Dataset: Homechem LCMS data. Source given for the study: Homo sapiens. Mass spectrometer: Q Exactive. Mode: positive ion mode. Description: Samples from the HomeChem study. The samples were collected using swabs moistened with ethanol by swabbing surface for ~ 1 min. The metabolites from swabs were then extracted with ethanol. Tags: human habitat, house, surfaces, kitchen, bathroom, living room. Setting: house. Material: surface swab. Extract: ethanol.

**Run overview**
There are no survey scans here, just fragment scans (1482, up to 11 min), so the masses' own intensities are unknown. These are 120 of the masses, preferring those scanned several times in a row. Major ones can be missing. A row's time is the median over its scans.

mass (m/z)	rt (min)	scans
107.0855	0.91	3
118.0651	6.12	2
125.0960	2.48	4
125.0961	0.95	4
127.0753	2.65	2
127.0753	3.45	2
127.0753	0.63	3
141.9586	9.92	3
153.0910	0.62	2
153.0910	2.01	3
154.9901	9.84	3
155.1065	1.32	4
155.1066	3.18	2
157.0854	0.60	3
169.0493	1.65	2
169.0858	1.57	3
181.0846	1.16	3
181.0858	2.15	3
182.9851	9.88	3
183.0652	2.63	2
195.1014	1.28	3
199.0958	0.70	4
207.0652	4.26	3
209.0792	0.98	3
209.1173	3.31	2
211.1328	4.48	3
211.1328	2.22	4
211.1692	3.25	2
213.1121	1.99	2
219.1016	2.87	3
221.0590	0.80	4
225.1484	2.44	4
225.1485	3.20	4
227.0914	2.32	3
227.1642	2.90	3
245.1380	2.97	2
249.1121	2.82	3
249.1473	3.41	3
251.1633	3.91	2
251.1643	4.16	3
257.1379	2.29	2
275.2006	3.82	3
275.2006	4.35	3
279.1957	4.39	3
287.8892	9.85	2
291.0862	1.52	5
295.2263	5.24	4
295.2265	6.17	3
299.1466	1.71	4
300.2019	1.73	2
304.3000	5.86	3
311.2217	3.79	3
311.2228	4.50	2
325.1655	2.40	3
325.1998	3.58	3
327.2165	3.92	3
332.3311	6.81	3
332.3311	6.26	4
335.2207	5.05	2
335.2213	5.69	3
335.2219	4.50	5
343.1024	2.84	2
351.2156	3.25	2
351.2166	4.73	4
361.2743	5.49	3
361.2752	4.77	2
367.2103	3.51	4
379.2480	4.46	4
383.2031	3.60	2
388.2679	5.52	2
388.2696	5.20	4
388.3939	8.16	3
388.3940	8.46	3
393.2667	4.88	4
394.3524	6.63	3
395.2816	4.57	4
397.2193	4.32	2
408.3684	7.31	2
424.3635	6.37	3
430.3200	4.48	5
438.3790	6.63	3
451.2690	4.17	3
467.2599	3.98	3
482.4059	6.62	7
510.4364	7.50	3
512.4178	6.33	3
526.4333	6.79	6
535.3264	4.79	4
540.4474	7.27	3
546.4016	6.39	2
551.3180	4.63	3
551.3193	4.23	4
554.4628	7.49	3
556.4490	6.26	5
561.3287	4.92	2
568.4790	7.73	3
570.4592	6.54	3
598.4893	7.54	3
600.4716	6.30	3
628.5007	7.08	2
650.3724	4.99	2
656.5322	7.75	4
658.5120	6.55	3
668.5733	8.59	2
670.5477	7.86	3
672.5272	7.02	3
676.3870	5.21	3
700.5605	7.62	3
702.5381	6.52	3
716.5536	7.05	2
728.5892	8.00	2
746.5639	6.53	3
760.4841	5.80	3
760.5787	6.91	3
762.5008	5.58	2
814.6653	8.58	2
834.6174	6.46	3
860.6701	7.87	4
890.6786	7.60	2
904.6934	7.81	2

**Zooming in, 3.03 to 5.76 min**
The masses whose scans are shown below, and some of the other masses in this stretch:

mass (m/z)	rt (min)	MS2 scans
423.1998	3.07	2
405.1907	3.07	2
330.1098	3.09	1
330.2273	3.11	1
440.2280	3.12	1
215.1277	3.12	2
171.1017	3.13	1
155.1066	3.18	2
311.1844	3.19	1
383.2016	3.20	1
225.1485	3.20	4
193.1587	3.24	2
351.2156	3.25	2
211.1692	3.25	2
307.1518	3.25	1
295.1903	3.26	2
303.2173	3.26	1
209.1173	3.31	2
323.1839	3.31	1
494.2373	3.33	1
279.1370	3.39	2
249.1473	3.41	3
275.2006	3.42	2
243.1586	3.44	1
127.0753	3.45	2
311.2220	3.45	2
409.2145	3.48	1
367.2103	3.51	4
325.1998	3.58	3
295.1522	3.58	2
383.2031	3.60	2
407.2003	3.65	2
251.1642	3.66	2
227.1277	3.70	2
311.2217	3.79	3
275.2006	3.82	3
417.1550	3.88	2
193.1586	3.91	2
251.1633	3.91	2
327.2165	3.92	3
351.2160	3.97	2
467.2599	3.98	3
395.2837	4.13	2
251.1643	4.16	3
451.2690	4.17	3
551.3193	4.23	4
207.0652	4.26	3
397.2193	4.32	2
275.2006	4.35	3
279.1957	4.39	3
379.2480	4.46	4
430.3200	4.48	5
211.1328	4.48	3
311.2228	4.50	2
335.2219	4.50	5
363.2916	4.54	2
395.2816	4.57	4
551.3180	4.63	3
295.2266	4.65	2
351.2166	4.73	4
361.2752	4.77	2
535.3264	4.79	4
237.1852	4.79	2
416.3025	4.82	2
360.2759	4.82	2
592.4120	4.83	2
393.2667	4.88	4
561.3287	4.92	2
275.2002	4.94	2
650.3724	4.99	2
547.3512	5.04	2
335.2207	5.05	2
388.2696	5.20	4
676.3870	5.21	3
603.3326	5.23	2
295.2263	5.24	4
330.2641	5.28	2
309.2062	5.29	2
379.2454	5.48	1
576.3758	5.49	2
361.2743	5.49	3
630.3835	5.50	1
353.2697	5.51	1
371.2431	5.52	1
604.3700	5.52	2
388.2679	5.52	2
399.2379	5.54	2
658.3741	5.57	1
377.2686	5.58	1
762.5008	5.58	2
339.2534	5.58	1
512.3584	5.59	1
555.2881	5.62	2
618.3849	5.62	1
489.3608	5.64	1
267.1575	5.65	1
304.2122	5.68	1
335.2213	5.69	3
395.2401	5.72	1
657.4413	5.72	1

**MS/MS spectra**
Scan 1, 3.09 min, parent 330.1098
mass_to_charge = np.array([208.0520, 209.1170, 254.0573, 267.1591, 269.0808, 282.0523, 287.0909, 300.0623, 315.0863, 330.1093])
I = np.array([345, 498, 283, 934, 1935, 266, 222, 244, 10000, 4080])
Likely metal adduct ion. (p = 0.59)

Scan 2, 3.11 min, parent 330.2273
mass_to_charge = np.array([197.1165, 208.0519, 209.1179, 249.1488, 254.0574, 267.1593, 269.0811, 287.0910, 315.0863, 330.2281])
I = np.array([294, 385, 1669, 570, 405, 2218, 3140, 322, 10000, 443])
The ion is C17H32NO5+. A better scan would help confirm this. Some main peaks are unassigned, so the spectrum may be mixed.

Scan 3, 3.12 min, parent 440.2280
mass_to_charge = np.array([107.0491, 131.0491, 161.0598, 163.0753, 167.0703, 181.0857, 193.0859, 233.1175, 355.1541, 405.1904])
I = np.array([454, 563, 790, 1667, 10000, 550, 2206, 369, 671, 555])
[M+NH4]+ of C22H30O8; best candidate, uncertain: 5,5'-Dimethoxysecoisolariciresinol, COc1cc(CC(CO)C(CO)Cc2cc(OC)c(O)c(OC)c2)cc(OC)c1O. (p = 0.54).
Ranked candidates for C22H30O8 [M+NH4]+: 5,5'-Dimethoxysecoisolariciresinol, COc1cc(CC(CO)C(CO)Cc2cc(OC)c(O)c(OC)c2)cc(OC)c1O: 0.54; none of these: 0.46
Peaks: 107.0491 = C7H7O+; 131.0491 = C9H7O+; 161.0598 = C10H9O2+; 163.0753 = C10H11O2+; 167.0703 = C9H11O3+; 181.0857 = C10H13O3+; 193.0859 = C11H13O3+; 355.1541 = C21H23O5+; 405.1904 = C22H29O7+ (H2O + NH3 lost)

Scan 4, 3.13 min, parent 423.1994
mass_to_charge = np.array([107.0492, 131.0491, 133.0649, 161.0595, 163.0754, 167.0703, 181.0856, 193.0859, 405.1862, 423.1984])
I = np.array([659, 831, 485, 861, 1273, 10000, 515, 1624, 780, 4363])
Appears at about the same time as scan 3, and together they fit one molecule, C22H30O8, as [M+NH4]+ there and [M+H]+ here. [M+H]+ of C22H30O8; best candidate, uncertain: 5,5'-Dimethoxysecoisolariciresinol, COc1cc(CC(CO)C(CO)Cc2cc(OC)c(O)c(OC)c2)cc(OC)c1O. (p = 0.56). Class: Dibenzylbutane lignans.
Ranked candidates for C22H30O8 [M+H]+: 5,5'-Dimethoxysecoisolariciresinol, COc1cc(CC(CO)C(CO)Cc2cc(OC)c(O)c(OC)c2)cc(OC)c1O: 0.56; COc1cc(CC(O)C(O)CC(O)CCc2cc(OC)c(O)c(OC)c2)ccc1O: 0.04; none of these: 0.40
Peaks: 107.0492 = C7H7O+; 131.0491 = C9H7O+; 133.0649 = C9H9O+; 161.0595 = C10H9O2+; 163.0754 = C10H11O2+; 167.0703 = C9H11O3+; 181.0856 = C10H13O3+; 193.0859 = C11H13O3+; 423.1984 = C22H31O8+ (precursor)

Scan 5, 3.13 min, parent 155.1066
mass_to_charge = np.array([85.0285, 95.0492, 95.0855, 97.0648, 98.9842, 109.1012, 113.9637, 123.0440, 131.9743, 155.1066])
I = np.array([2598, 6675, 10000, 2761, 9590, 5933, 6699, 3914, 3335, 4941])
C9H15O2+; most likely C9H14O2 as [M+H]+. No structure assigned. (p = 0.84).
Peaks: 85.0285 = C4H5O2+ (C5H10 lost); 95.0492 = C6H7O+ (C3H8O lost); 95.0855 = C7H11+ (C2H4O2 lost); 97.0648 = C6H9O+ (C3H6O lost); 109.1012 = C8H13+ (CH2O2 lost); 155.1066 = C9H15O2+ (precursor)

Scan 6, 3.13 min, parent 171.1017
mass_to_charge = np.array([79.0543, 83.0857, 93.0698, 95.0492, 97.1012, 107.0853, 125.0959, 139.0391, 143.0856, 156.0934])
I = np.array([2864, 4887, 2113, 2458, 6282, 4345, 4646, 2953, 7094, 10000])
C9H15O3+; most likely C9H14O3 as [M+H]+. No structure assigned. (p = 0.75).
Peaks: 79.0543 = C6H7+ (C3H8O3 lost); 83.0857 = C6H11+ (C3H4O3 lost); 93.0698 = C7H9+ (C2H6O3 lost); 95.0492 = C6H7O+ (C3H8O2 lost); 97.1012 = C7H13+ (C2H2O3 lost); 107.0853 = C8H11+ (CH2O2 + H2O lost); 125.0959 = C8H13O+ (CH2O2 lost)

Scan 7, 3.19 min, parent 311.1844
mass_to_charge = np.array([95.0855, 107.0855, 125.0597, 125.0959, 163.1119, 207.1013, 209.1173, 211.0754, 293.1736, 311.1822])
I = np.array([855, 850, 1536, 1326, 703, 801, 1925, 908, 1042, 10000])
Precursor loses H2O to 293.1736. Tentative formulas, best first: C17H27O5+, score 0.86. Assuming C17H27O5+: assigned product ions: 293.1736 C17H25O4+, 209.1173 C12H17O3+, 207.1013 C12H15O3+, 163.1119 C11H15O+, 125.0959 C8H13O+, 125.0597 C7H9O2+, 107.0855 C8H11+, 95.0855 C7H11+. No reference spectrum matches. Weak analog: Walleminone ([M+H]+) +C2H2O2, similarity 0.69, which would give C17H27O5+.

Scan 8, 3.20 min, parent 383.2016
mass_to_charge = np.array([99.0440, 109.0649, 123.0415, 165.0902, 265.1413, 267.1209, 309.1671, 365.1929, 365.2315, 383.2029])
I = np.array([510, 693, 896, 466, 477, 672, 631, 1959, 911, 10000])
Low-mass fragments fit 109.0649 C7H9O+, 99.0440 C5H7O2+. No formula scored well. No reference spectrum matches.

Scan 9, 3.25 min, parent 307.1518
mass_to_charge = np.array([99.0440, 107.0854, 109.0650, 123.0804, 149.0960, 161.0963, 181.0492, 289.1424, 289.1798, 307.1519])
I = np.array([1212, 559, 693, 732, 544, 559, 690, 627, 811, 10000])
C15H24NaO5+; most likely C15H24O5 as [M+Na]+. No structure assigned. (p = 0.84).
Peaks: 99.0440 = C5H7O2+; 107.0854 = C8H11+; 109.0650 = C7H9O+ (C8H15NaO4 lost); 123.0804 = C8H11O+ (C7H13NaO4 lost); 149.0960 = C10H13O+ (C5H11NaO4 lost); 161.0963 = C11H13O+; 181.0492 = C9H9O4+; 307.1519 = C15H24NaO5+ (precursor)

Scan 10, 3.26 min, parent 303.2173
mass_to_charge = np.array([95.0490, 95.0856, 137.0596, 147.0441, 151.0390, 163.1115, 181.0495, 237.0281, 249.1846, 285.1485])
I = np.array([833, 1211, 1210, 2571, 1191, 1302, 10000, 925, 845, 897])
Ion formula probably C16H31O5+. A better scan would help confirm this.

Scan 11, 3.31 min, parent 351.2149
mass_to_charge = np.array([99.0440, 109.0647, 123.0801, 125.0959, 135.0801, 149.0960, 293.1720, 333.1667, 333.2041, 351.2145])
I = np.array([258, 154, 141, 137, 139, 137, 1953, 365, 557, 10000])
Ion formula probably C18H32NaO5+. (p = 0.59).
Peaks: 99.0440 = C5H7O2+; 109.0647 = C7H9O+; 123.0801 = C8H11O+; 125.0959 = C8H13O+; 135.0801 = C9H11O+; 149.0960 = C10H13O+; 293.1720 = C15H26NaO4+ (C3H6O lost); 333.2041 = C18H30NaO4+ (H2O lost); 351.2145 = C18H32NaO5+ (precursor)

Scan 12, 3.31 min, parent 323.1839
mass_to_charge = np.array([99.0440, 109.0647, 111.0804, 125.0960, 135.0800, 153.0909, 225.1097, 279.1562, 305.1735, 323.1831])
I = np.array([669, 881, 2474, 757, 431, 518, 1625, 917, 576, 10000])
Precursor loses H2O to 305.1735. Low-mass fragments fit 125.0960 C8H13O+, 111.0804 C7H11O+, 109.0647 C7H9O+, 99.0440 C5H7O2+. Tentative formulas, best first: C16H28NaO5+, score 0.19. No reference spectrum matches.

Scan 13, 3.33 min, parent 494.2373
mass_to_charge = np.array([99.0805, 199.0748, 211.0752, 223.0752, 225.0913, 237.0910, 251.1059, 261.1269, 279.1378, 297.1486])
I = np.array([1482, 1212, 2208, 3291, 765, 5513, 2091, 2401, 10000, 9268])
The ion is C25H36NO9+. (p = 1.00).
Peaks: 99.0805 = C6H11O+; 199.0748 = C13H11O2+; 211.0752 = C14H11O2+; 223.0752 = C15H11O2+; 225.0913 = C15H13O2+; 237.0910 = C16H13O2+; 251.1059 = C17H15O2+; 261.1269 = C19H17O+; 297.1486 = C19H21O3+ (C6H15NO6 lost)

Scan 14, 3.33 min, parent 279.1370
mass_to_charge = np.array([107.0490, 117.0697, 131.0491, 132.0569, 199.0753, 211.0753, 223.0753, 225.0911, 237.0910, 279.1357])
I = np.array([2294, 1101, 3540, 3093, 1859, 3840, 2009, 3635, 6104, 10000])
Precursor loses C3H6 to 237.0910, C4H8 to 223.0753, C5H8 to 211.0753. Tentative formulas, best first: C19H19O2+, score 0.83; C11H23N2O4S+, score 0.11. Assuming C19H19O2+: peaks explained: 237.0910 C16H13O2+, 225.0911 C15H13O2+, 223.0753 C15H11O2+, 211.0753 C14H11O2+, 199.0753 C13H11O2+, 131.0491 C9H7O+, 117.0697 C9H9+, 107.0490 C7H7O+. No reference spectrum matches.

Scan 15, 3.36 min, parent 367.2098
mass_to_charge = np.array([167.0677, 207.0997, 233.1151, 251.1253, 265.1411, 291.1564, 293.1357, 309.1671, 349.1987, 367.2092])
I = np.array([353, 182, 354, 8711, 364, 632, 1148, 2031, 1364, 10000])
C18H32NaO6+; most likely C18H32O6 as [M+Na]+. No structure assigned. (p = 0.88).
Peaks: 167.0677 = C7H12NaO3+; 233.1151 = C12H18NaO3+ (C6H14O3 lost); 251.1253 = C12H20NaO4+ (C6H12O2 lost); 265.1411 = C13H22NaO4+ (C5H10O2 lost); 291.1564 = C15H24NaO4+ (C3H8O2 lost); 293.1357 = C14H22NaO5+ (C4H10O lost); 309.1671 = C15H26NaO5+ (C3H6O lost); 349.1987 = C18H30NaO5+ (H2O lost); 367.2092 = C18H32NaO6+ (precursor)

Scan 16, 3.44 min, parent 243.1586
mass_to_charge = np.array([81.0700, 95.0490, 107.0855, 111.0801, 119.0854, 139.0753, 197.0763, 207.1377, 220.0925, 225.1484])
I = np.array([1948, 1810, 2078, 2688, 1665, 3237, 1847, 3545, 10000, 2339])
Ion formula probably C13H23O4+. (p = 0.56).
Peaks: 81.0700 = C6H9+ (C7H14O4 lost); 95.0490 = C6H7O+ (C7H16O3 lost); 107.0855 = C8H11+ (C5H12O4 lost); 111.0801 = C7H11O+ (C6H12O3 lost); 119.0854 = C9H11+; 139.0753 = C8H11O2+ (C5H12O2 lost); 207.1377 = C13H19O2+ (2 H2O lost); 225.1484 = C13H21O3+ (H2O lost)

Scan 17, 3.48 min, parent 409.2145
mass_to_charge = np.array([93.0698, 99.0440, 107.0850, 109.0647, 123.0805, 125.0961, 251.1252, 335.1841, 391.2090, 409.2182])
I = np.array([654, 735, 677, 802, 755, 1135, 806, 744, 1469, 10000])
Low-mass fragments fit 125.0961 C8H13O+, 123.0805 C8H11O+, 109.0647 C7H9O+, 107.0850 C8H11+, 99.0440 C5H7O2+, 93.0698 C7H9+. No formula scored well. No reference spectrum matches.

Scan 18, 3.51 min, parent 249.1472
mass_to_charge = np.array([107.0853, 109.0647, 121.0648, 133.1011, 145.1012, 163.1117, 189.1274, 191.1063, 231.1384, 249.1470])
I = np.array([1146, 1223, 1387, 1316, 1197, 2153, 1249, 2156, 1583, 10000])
The ion is C15H21O3+. A better scan would help confirm this. (p = 0.91).
Peaks: 107.0853 = C8H11+ (C7H10O3 lost); 109.0647 = C7H9O+ (C8H12O2 lost); 121.0648 = C8H9O+ (C7H12O2 lost); 133.1011 = C10H13+ (C5H8O3 lost); 145.1012 = C11H13+ (C4H8O3 lost); 163.1117 = C11H15O+ (C4H6O2 lost); 189.1274 = C13H17O+ (C2H4O2 lost); 191.1063 = C12H15O2+ (C3H6O lost); 231.1384 = C15H19O2+ (H2O lost); 249.1470 = C15H21O3+ (precursor)

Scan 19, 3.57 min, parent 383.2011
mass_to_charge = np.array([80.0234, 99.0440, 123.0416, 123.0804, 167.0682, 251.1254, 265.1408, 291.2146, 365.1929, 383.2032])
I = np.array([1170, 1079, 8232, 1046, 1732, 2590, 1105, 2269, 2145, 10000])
Low-mass fragments fit 123.0804 C8H11O+, 99.0440 C5H7O2+. No formula scored well. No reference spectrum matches.

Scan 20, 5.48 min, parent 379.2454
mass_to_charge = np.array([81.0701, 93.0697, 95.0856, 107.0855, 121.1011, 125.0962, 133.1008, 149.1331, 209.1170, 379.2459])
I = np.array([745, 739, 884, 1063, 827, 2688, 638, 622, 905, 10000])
C22H35O5+; most likely C22H34O5 as [M+H]+. No structure assigned. (p = 0.81).
Peaks: 81.0701 = C6H9+; 93.0697 = C7H9+; 95.0856 = C7H11+; 107.0855 = C8H11+; 121.1011 = C9H13+; 125.0962 = C8H13O+; 133.1008 = C10H13+; 149.1331 = C11H17+; 209.1170 = C12H17O3+ (C10H18O2 lost); 379.2459 = C22H35O5+ (precursor)

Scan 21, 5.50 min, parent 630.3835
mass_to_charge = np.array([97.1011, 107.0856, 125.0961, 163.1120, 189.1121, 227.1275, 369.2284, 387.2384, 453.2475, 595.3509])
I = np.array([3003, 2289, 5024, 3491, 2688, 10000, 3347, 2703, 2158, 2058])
C32H56NO11+; most likely C32H52O11 as [M+NH4]+. No structure assigned. (p = 0.74).
Peaks: 97.1011 = C7H13+; 107.0856 = C8H11+; 125.0961 = C8H13O+; 163.1120 = C11H15O+; 189.1121 = C9H17O4+; 227.1275 = C12H19O4+; 369.2284 = C20H33O6+; 387.2384 = C20H35O7+; 453.2475 = C24H37O8+ (C8H19NO3 lost)

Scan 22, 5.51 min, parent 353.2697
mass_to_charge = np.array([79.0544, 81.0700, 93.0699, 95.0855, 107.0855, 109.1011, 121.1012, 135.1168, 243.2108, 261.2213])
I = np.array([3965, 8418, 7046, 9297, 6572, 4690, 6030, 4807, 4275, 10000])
A weak lead: MG 18:3, C21H36O4, [M+H]+. (p = 0.57).
Peaks: 79.0544 = C6H7+; 81.0700 = C6H9+; 93.0699 = C7H9+; 95.0855 = C7H11+; 107.0855 = C8H11+; 109.1011 = C8H13+; 121.1012 = C9H13+; 135.1168 = C10H15+; 243.2108 = C18H27+; 261.2213 = C18H29O+ (C3H8O3 lost)

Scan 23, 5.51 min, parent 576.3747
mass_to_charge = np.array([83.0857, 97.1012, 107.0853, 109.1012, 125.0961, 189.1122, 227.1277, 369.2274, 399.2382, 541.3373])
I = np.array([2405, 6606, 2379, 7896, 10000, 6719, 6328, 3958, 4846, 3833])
Ion formula probably C29H54NO10+.
Peaks: 83.0857 = C6H11+; 97.1012 = C7H13+; 107.0853 = C8H11+; 109.1012 = C8H13+; 125.0961 = C8H13O+; 189.1122 = C9H17O4+; 227.1277 = C12H19O4+; 369.2274 = C20H33O6+; 399.2382 = C21H35O7+ (C8H19NO3 lost); 541.3373 = C29H49O9+ (H2O + NH3 lost)

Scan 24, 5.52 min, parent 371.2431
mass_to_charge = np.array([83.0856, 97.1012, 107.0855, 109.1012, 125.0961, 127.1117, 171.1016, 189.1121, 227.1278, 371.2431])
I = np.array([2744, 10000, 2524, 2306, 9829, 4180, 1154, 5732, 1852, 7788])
C20H35O6+; most likely C20H34O6 as [M+H]+. No structure assigned. (p = 0.80).
Peaks: 83.0856 = C6H11+; 97.1012 = C7H13+; 107.0855 = C8H11+; 109.1012 = C8H13+; 125.0961 = C8H13O+; 127.1117 = C8H15O+; 171.1016 = C9H15O3+; 189.1121 = C9H17O4+ (C11H18O2 lost); 227.1278 = C12H19O4+ (C8H16O2 lost); 371.2431 = C20H35O6+ (precursor)

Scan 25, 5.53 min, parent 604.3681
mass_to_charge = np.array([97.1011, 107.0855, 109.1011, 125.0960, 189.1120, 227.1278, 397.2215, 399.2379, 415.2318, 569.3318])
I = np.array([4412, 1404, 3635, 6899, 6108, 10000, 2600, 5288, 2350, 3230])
Ion formula probably C30H54NO11+.
Peaks: 97.1011 = C7H13+; 107.0855 = C8H11+; 109.1011 = C8H13+; 125.0960 = C8H13O+; 189.1120 = C9H17O4+; 227.1278 = C12H19O4+; 397.2215 = C21H33O7+; 399.2379 = C21H35O7+; 415.2318 = C21H35O8+ (C9H19NO3 lost); 569.3318 = C30H49O10+ (H2O + NH3 lost)

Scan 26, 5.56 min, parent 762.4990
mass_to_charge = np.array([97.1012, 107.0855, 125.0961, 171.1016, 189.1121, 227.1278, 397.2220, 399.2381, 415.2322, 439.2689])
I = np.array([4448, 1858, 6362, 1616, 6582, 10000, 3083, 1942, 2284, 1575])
C39H72NO13+; most likely C39H68O13 as [M+NH4]+. No structure assigned. (p = 0.75).
Peaks: 97.1012 = C7H13+; 107.0855 = C8H11+; 125.0961 = C8H13O+; 171.1016 = C9H15O3+; 189.1121 = C9H17O4+; 227.1278 = C12H19O4+; 397.2220 = C21H33O7+; 399.2381 = C21H35O7+; 415.2322 = C21H35O8+; 439.2689 = C24H39O7+

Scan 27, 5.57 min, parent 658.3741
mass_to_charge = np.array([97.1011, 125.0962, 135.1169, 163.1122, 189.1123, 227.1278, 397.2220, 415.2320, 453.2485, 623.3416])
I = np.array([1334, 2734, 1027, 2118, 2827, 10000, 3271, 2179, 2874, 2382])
Low-mass fragments fit 163.1122 C11H15O+, 135.1169 C10H15+, 125.0962 C8H13O+, 97.1011 C7H13+. No formula scored well. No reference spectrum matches.

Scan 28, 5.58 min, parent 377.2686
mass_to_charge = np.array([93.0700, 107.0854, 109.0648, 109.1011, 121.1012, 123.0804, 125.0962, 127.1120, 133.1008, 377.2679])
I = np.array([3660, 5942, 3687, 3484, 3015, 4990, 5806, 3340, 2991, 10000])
Ion formula probably C23H37O4+. A better scan would help confirm this. (p = 0.80).
Peaks: 93.0700 = C7H9+; 107.0854 = C8H11+; 109.0648 = C7H9O+; 109.1011 = C8H13+; 121.1012 = C9H13+; 123.0804 = C8H11O+; 125.0962 = C8H13O+; 127.1120 = C8H15O+; 133.1008 = C10H13+; 377.2679 = C23H37O4+ (precursor)

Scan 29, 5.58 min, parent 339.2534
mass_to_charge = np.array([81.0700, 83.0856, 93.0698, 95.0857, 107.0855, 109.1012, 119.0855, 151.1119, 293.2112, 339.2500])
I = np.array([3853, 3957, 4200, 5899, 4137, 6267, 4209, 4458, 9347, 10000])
A weak lead: FA 18:3;O2 ethyl ester, C20H34O4, [M+H]+. (p = 0.51).
Peaks: 81.0700 = C6H9+; 83.0856 = C6H11+; 93.0698 = C7H9+; 95.0857 = C7H11+; 107.0855 = C8H11+; 109.1012 = C8H13+; 119.0855 = C9H11+; 151.1119 = C10H15O+ (C10H20O3 lost); 293.2112 = C18H29O3+ (C2H6O lost); 339.2500 = C20H35O4+ (precursor)

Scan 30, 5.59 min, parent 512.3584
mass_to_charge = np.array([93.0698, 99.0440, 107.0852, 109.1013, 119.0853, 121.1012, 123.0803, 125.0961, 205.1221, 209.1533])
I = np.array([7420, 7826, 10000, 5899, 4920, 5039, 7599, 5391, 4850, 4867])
Ion formula probably C28H50NO7+. This ion alone may not settle the call. (p = 0.63).
Peaks: 93.0698 = C7H9+; 99.0440 = C5H7O2+; 107.0852 = C8H11+; 109.1013 = C8H13+; 119.0853 = C9H11+; 121.1012 = C9H13+; 123.0803 = C8H11O+; 125.0961 = C8H13O+; 205.1221 = C13H17O2+; 209.1533 = C13H21O2+

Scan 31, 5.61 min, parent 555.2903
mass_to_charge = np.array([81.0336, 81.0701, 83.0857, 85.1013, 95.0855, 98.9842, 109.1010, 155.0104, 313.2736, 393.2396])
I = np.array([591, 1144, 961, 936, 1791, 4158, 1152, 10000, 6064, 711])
Probably LPI 16:0, C25H49O12P, as [M+H-H2O]+. (p = 0.81).
Peaks: 81.0336 = C5H5O+; 81.0701 = C6H9+; 83.0857 = C6H11+; 85.1013 = C6H13+; 95.0855 = C7H11+; 98.9842 = H4O4P+; 109.1010 = C8H13+; 155.0104 = C3H8O5P+; 313.2736 = C19H37O3+; 393.2396 = C19H38O6P+ (C6H10O5 lost)

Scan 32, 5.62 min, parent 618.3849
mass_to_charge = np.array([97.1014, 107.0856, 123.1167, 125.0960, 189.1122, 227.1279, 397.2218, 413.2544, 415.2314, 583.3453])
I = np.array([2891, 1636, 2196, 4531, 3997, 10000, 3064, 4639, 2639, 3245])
Ion formula probably C31H56NO11+.
Peaks: 97.1014 = C7H13+; 107.0856 = C8H11+; 123.1167 = C9H15+; 125.0960 = C8H13O+; 189.1122 = C9H17O4+; 227.1279 = C12H19O4+; 397.2218 = C21H33O7+; 413.2544 = C22H37O7+; 415.2314 = C21H35O8+; 583.3453 = C31H51O10+ (H2O + NH3 lost)

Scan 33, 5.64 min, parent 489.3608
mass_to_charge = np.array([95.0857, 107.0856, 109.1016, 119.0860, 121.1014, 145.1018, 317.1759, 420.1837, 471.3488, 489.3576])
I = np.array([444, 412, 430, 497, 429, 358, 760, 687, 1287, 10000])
Precursor loses H2O to 471.3488. Low-mass fragments fit 145.1018 C11H13+, 121.1014 C9H13+, 119.0860 C9H11+, 109.1016 C8H13+, 107.0856 C8H11+, 95.0857 C7H11+. No formula scored well. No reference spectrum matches.

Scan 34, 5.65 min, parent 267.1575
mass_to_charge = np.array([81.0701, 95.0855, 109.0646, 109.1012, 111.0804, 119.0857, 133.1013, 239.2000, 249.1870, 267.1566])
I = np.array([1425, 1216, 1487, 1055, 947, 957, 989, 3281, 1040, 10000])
Ion formula probably C13H24NaO4+. This ion alone may not settle the call. (p = 0.88).
Peaks: 81.0701 = C6H9+ (C7H15NaO4 lost); 95.0855 = C7H11+ (C6H13NaO4 lost); 109.0646 = C7H9O+; 109.1012 = C8H13+ (C5H11NaO4 lost); 111.0804 = C7H11O+ (C6H13NaO3 lost); 119.0857 = C9H11+; 133.1013 = C10H13+; 267.1566 = C13H24NaO4+ (precursor)

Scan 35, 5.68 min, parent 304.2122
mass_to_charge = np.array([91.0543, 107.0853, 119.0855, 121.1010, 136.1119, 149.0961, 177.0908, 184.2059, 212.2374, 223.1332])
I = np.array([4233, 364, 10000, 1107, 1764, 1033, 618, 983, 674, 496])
C15H30NO5+; most likely C15H26O5 as [M+NH4]+. No structure assigned. (p = 0.73).
Peaks: 91.0543 = C7H7+; 119.0855 = C9H11+; 121.1010 = C9H13+; 149.0961 = C10H13O+; 184.2059 = C12H26N+ (C3H4O5 lost); 223.1332 = C13H19O3+

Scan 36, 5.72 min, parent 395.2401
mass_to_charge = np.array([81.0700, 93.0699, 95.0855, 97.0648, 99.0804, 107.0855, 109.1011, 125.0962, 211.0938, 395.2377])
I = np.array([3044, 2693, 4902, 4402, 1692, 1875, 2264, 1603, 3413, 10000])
Low-mass fragments fit 125.0962 C8H13O+, 109.1011 C8H13+, 107.0855 C8H11+, 99.0804 C6H11O+, 97.0648 C6H9O+, 95.0855 C7H11+, 93.0699 C7H9+, 81.0700 C6H9+. Tentative formulas, best first: C20H36NaO6+, score 0.12. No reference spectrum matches.

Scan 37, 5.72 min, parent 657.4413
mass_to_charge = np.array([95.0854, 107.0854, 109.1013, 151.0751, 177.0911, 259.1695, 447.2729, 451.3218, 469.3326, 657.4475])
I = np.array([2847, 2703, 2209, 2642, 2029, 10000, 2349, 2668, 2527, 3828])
Low-mass fragments fit 109.1013 C8H13+, 107.0854 C8H11+, 95.0854 C7H11+. No formula scored well. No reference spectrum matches.

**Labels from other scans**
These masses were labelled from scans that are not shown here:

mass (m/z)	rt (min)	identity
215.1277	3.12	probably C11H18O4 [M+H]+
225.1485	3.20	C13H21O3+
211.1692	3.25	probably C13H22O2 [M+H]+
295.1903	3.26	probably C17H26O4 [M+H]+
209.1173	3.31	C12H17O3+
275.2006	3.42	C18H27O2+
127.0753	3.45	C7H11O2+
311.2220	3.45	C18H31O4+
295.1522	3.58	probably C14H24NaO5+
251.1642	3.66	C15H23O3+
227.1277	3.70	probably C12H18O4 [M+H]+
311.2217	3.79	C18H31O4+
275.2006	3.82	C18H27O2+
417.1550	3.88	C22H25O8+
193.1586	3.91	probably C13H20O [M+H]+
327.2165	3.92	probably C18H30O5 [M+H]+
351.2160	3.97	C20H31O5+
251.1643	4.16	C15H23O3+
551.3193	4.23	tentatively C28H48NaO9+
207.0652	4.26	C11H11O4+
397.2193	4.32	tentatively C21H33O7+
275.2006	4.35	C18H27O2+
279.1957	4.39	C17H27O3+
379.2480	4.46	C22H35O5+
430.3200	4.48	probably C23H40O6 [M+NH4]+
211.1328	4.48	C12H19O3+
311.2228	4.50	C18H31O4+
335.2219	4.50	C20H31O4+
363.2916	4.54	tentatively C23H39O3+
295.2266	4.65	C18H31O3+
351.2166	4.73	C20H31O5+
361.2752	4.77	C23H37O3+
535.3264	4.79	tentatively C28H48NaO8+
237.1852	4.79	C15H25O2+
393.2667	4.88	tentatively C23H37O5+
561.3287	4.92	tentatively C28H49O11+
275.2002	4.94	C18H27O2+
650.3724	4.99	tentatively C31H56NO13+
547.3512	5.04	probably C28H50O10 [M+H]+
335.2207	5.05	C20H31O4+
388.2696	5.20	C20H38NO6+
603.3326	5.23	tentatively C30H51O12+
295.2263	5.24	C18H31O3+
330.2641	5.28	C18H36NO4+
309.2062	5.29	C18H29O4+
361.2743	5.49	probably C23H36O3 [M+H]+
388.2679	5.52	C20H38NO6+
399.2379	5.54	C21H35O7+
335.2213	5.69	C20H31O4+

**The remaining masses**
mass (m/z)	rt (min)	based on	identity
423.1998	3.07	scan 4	tentatively 5,5'-Dimethoxysecoisolariciresinol, C22H30O8 [M+H]+
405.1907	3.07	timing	probably [M+H-H2O]+ of the molecule that gives 423.1998 (tentatively 5,5'-Dimethoxysecoisolariciresinol)
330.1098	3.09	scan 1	probably a metal adduct ion
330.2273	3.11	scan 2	probably C17H32NO5+ (the spectrum may be mixed)
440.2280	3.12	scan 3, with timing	probably [M+NH4]+ of the molecule that gives 423.1998 (tentatively 5,5'-Dimethoxysecoisolariciresinol)
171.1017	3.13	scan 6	probably C9H14O3 [M+H]+
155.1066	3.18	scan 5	probably C9H14O2 [M+H]+
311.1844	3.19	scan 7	unlabelled
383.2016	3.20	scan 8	unlabelled
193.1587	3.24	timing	probably [M+H-H2O]+ of the molecule that gives 211.1692 (C13H22O2)
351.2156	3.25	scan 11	tentatively C18H32NaO5+
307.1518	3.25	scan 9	probably C15H24O5 [M+Na]+
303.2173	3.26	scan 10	tentatively C16H31O5+
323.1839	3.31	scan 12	unlabelled
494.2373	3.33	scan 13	C25H36NO9+
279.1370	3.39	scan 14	unlabelled
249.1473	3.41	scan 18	probably C15H21O3+
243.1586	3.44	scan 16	tentatively C13H23O4+
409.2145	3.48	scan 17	unlabelled
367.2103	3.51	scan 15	probably C18H32O6 [M+Na]+
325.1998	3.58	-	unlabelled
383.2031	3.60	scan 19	unlabelled
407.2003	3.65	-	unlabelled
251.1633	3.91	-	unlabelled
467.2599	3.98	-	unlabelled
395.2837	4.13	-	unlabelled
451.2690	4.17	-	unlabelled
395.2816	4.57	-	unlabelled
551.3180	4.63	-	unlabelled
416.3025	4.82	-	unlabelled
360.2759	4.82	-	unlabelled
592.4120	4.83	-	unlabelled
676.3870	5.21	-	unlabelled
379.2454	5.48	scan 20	probably C22H34O5 [M+H]+
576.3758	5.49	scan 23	tentatively C29H54NO10+
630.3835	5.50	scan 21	probably C32H52O11 [M+NH4]+
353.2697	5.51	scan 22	tentatively MG 18:3, C21H36O4 [M+H]+
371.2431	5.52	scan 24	probably C20H34O6 [M+H]+
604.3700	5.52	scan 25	tentatively C30H54NO11+
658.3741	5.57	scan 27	unlabelled
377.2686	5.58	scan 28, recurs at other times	tentatively C23H37O4+ (perhaps background, or a peak's tail)
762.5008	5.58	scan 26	probably C39H68O13 [M+NH4]+
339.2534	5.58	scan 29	tentatively FA 18:3;O2 ethyl ester, C20H34O4 [M+H]+
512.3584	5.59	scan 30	tentatively C28H50NO7+
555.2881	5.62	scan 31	likely LPI 16:0, C25H49O12P [M+H-H2O]+
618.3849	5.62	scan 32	tentatively C31H56NO11+
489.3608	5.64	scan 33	unlabelled
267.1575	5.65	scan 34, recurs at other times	tentatively C13H24NaO4+ (perhaps background, or a peak's tail)
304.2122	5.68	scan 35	probably C15H26O5 [M+NH4]+
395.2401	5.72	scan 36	unlabelled
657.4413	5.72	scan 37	unlabelled

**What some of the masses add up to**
- At 3.07 min, 3 masses probably come from one molecule, tentatively 5,5'-Dimethoxysecoisolariciresinol (C22H30O8): 423.1998 [M+H]+, 440.2280 [M+NH4]+ and 405.1907 [M+H-H2O]+.
- At 3.25 min, 2 masses probably come from one molecule, C13H22O2: 211.1692 [M+H]+ and 193.1587 [M+H-H2O]+.